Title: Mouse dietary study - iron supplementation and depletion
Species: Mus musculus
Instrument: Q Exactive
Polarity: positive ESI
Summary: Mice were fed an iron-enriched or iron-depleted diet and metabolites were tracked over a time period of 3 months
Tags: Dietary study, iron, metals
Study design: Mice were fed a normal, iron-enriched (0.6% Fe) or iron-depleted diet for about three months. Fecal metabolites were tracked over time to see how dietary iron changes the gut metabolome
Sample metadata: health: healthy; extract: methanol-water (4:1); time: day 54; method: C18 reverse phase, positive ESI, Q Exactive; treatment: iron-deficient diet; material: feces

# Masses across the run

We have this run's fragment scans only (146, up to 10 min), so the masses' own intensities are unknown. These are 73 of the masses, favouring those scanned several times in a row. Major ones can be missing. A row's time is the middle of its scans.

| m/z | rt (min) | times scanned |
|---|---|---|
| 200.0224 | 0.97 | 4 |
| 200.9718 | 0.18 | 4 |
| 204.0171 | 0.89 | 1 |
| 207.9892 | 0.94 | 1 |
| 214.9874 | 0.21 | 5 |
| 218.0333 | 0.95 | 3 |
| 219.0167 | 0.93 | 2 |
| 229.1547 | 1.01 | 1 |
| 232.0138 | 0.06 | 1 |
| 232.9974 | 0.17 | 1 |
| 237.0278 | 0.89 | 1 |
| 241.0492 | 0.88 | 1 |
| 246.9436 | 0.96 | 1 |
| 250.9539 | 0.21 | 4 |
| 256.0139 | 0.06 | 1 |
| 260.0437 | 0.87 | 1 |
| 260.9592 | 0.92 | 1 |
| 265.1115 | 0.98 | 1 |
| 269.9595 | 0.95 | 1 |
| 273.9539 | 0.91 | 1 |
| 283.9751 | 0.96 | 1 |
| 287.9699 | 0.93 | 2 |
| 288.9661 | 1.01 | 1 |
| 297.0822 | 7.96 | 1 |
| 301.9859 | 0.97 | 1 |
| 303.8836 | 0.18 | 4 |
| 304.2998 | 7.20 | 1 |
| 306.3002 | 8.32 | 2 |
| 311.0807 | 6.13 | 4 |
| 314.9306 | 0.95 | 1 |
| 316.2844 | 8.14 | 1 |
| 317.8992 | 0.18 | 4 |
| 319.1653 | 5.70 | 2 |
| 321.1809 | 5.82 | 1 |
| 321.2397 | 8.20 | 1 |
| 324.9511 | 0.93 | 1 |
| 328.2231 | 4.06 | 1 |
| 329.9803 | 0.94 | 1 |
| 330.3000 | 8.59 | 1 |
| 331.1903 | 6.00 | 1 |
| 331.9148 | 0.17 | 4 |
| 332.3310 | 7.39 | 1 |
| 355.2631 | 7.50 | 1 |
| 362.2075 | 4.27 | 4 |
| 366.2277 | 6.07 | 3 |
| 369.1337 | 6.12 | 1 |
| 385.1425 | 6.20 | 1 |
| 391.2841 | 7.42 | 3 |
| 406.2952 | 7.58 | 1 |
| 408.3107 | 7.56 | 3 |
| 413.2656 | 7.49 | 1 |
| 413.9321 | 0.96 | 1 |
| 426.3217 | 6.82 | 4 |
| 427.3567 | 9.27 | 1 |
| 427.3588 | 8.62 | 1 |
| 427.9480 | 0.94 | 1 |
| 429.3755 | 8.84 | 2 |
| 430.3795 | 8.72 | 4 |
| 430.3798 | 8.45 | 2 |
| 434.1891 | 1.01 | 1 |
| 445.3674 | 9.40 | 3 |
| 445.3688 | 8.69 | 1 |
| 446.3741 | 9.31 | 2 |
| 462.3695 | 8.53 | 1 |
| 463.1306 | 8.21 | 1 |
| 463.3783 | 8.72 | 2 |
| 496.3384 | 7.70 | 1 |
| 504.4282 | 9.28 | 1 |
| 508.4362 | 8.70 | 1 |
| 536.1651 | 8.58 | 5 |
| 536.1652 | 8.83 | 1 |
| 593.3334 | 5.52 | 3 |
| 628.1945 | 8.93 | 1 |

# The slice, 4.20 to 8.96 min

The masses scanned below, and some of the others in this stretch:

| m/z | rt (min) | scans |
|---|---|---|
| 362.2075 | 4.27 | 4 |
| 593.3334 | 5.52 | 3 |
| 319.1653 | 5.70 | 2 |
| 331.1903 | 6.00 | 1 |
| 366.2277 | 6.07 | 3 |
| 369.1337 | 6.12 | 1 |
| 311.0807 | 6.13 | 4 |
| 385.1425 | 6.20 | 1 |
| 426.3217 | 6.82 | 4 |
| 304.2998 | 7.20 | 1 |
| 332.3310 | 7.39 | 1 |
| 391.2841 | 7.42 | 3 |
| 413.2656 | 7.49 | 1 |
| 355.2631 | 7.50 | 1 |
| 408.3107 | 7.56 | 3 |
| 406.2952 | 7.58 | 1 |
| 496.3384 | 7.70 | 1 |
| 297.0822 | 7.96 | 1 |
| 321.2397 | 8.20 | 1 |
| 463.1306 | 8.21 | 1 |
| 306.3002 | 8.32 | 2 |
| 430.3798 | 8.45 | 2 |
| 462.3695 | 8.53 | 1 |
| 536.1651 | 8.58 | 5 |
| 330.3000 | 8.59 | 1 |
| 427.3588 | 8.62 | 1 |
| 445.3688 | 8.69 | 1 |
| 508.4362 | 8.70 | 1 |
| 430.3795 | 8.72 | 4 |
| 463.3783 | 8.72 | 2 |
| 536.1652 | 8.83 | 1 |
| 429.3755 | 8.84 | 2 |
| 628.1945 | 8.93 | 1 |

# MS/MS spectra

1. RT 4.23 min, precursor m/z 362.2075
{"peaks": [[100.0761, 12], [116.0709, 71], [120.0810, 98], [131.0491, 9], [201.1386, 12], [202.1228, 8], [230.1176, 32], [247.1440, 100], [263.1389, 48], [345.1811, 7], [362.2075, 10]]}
Tentatively Val-Phe-Pro, CC(C)C(N)C(=O)NC(Cc1ccccc1)C(=O)N1CCCC1C(=O)O or a related isomer (C19H27N3O4, [M+H]+).
Peak formulas, by exact mass:
- 362.2075 C19H28N3O4+ precursor
- 345.1811 C19H25N2O4+ (loss of NH3)
- 263.1389 C14H19N2O3+ (loss of C5H9NO)
- 247.1440 C14H19N2O2+ (loss of C5H9NO2)
- 230.1176 C14H16NO2+ (loss of C5H12N2O2)
- 202.1228 C13H16NO+ (loss of C6H12N2O3)
- 201.1386 C13H17N2+ (loss of C6H11NO4)
- 131.0491 C9H7O+
- 120.0810 C8H10N+
- 116.0709 C5H10NO2+
- 100.0761 C5H10NO+

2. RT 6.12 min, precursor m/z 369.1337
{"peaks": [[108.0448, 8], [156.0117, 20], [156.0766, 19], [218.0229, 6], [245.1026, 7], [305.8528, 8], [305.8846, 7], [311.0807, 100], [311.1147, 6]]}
Small ions: 156.0766 C6H10N3O2+, 108.0448 C6H6NO+. Formula candidates: C14H21N6O4S+, score 0.18. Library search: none.

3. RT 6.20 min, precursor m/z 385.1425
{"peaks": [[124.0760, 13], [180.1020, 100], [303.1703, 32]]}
Formula candidates: C17H25N2O6S+, score 0.68. If right, neutral C17H24N2O6S, [M+H]+. Under C17H25N2O6S+: fragment formulas: 303.1703 C17H23N2O3+, 180.1020 C10H14NO2+, 124.0760 C7H10NO+. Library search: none.

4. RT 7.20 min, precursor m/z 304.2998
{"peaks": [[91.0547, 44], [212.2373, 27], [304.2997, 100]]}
[M]+ of C21H38N: Benzododecinium, CCCCCCCCCCCC[N+](C)(C)Cc1ccccc1, or an isomer much like it.
Peak formulas, by exact mass:
- 304.2997 C21H38N+ precursor
- 212.2373 C14H30N+ (loss of C7H8)
- 91.0547 C7H7+

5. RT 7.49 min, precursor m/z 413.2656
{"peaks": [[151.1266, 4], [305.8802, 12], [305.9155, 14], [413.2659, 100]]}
Composition C24H38NaO4+; not identified further. This ion alone may not settle the call.

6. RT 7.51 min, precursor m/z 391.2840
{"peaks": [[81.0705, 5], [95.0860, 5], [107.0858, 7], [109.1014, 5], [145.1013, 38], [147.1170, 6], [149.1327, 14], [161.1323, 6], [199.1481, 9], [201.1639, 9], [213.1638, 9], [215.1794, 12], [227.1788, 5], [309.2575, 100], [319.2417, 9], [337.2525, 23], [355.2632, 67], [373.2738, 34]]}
Neutral formula C24H38O4 ([M+H]+); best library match 12-Ketolithocholic acid, SMILES C1CC2(C)C(CCC3C2CC(=O)C2(C)C(C(C)CCC(=O)O)CCC32)CC1O.
Peak formulas, by exact mass:
- 373.2738 C24H37O3+ (loss of H2O)
- 355.2632 C24H35O2+ (loss of 2 H2O)
- 337.2525 C24H33O+ (loss of 3 H2O)
- 319.2417 C24H31+
- 309.2575 C23H33+
- 215.1794 C16H23+ (loss of C8H16O4)
- 213.1638 C16H21+ (loss of C8H18O4)
- 201.1639 C15H21+ (loss of C9H18O4)
- 199.1481 C15H19+ (loss of C9H20O4)
- 161.1323 C12H17+
- 149.1327 C11H17+
- 147.1170 C11H15+
- 145.1013 C11H13+
- 109.1014 C8H13+
- 107.0858 C8H11+
- 95.0860 C7H11+
- 81.0705 C6H9+

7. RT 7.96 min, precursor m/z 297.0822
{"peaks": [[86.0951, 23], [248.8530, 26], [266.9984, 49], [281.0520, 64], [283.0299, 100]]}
Likely siloxane background ion. A better scan would help confirm this.

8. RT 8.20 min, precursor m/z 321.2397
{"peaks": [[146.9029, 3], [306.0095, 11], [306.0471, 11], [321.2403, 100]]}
Composition C18H34NaO3+; not identified further. This ion alone may not settle the call.

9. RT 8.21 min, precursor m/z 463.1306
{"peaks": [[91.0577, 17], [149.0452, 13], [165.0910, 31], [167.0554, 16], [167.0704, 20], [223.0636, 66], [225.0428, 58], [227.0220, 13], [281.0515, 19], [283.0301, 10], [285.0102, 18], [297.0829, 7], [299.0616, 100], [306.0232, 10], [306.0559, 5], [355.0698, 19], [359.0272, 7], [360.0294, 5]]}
Small ions: 149.0452 C5H9O5+. Formula: undetermined. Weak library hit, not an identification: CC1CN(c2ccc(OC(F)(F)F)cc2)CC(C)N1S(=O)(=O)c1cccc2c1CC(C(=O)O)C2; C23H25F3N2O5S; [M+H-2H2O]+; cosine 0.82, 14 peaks.

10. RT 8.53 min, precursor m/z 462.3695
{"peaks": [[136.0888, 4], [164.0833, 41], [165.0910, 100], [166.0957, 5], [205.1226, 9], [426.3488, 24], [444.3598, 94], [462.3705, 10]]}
Precursor loses H2O to 444.3598, 2 H2O to 426.3488. Formula candidates: C27H48N3O3+, score 0.72; C25H53NO4P+, score 0.15. If right, neutral C27H47N3O3, [M+H]+. Under C27H48N3O3+: peaks explained: 444.3598 C27H46N3O2+, 426.3488 C27H44N3O+, 205.1226 C13H17O2+, 165.0910 C10H13O2+. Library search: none.

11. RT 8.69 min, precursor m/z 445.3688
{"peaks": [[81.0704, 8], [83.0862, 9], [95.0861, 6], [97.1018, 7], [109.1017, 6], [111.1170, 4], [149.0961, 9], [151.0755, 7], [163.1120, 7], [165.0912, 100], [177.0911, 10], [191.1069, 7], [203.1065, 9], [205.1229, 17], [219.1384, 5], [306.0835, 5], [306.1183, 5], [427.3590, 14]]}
Likely formula C29H48O3 ([M+H]+, ion C29H49O3+).
Chance of each structure for C29H48O3 [M+H]+:
- Cc1c(C)c2c(c(C)c1O)CC(=O)C(C)(CCCC(C)CCCC(C)CCCC(C)C)O2: 0.09
- Cc1c(C)c2c(c(C)c1O)CCC(C)(CCCC(C)CCCC(C)CCCC1(C)CO1)O2 (in silico): 0.07
- Cc1c(C)c2c(c(C)c1O)CCC(C)(CCCC(C)CCCC(C)CCC1OC1(C)C)O2 (in silico): 0.03
- none of these: 0.81
Peak formulas, by exact mass:
- 427.3590 C29H47O2+ (loss of H2O)
- 219.1384 C14H19O2+
- 205.1229 C13H17O2+
- 203.1065 C13H15O2+
- 191.1069 C12H15O2+
- 177.0911 C11H13O2+
- 165.0912 C10H13O2+
- 163.1120 C11H15O+
- 151.0755 C9H11O2+
- 149.0961 C10H13O+
- 111.1170 C8H15+
- 109.1017 C8H13+
- 97.1018 C7H13+
- 95.0861 C7H11+
- 83.0862 C6H11+
- 81.0704 C6H9+

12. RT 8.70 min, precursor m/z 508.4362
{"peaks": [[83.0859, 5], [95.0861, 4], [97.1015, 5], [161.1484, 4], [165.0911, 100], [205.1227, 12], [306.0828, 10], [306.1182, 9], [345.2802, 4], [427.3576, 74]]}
Ion formula probably C31H58NO4+.
Peak formulas, by exact mass:
- 427.3576 C29H47O2+
- 205.1227 C13H17O2+
- 165.0911 C10H13O2+
- 97.1015 C7H13+
- 95.0861 C7H11+
- 83.0859 C6H11+

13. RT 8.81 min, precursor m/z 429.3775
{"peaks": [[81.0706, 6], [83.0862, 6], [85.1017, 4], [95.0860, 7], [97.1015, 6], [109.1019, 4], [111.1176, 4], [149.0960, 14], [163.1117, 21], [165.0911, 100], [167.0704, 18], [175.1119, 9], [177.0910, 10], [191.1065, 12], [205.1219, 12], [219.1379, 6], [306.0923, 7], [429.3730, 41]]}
Small ions: 97.1015 C7H13+, 95.0860 C7H11+, 83.0862 C6H11+, 81.0706 C6H9+. Formula: undetermined. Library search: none.

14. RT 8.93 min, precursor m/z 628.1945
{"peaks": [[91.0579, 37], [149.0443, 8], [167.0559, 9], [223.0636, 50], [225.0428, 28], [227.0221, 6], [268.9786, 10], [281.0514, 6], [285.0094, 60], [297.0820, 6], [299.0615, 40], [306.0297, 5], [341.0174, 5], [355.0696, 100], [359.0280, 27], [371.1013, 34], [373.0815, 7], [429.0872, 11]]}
Likely siloxane background ion.

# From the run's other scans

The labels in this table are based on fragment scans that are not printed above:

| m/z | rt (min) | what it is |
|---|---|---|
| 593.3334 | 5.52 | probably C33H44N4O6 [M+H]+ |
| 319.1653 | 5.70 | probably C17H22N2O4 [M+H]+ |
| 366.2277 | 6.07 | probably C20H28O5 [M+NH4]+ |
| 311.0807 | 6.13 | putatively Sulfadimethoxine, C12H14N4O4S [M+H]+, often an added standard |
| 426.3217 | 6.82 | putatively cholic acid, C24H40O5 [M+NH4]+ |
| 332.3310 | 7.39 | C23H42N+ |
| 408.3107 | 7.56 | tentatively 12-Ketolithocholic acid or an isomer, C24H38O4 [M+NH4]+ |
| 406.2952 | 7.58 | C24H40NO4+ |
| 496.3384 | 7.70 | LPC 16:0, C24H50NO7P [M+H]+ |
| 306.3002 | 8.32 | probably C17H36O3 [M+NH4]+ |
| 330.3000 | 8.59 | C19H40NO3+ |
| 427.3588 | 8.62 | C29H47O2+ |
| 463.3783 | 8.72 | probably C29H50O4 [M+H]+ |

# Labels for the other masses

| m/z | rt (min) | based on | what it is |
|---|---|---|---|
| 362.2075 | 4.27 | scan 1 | tentatively Val-Phe-Pro or an isomer, C19H27N3O4 [M+H]+ |
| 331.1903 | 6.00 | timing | probably [M+H-H2O]+ of the molecule that gives 366.2277 (C20H28O5) |
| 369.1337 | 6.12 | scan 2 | unknown |
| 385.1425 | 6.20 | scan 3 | unknown |
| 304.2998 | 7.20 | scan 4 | Benzododecinium or an isomer, C21H38N [M]+, usually a lab contaminant |
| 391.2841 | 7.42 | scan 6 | putatively 12-Ketolithocholic acid, C24H38O4 [M+H]+ |
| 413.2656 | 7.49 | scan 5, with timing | probably [M+Na]+ of the molecule that gives 391.2841 (putatively 12-Ketolithocholic acid) |
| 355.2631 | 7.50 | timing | probably [M+H-2H2O]+ of the molecule that gives 391.2841 (putatively 12-Ketolithocholic acid) |
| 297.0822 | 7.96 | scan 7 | probably a siloxane background ion |
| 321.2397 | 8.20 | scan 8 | probably C18H34NaO3+ |
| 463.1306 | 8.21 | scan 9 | unknown |
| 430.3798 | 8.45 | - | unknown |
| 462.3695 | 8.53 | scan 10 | unknown |
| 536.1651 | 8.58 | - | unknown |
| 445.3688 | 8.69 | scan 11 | probably C29H48O3 [M+H]+ |
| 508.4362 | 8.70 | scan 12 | tentatively C31H58NO4+ |
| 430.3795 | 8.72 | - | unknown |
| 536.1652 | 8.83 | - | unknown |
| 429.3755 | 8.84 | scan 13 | unknown |
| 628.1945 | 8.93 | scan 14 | probably a siloxane background ion |

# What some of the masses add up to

- At 6.07 min, 2 masses probably come from one molecule, C20H28O5: 366.2277 [M+NH4]+ and 331.1903 [M+H-H2O]+.
- At 7.42 min, 3 masses probably come from one molecule, putatively 12-Ketolithocholic acid (C24H38O4): 391.2841 [M+H]+, 413.2656 [M+Na]+ and 355.2631 [M+H-2H2O]+.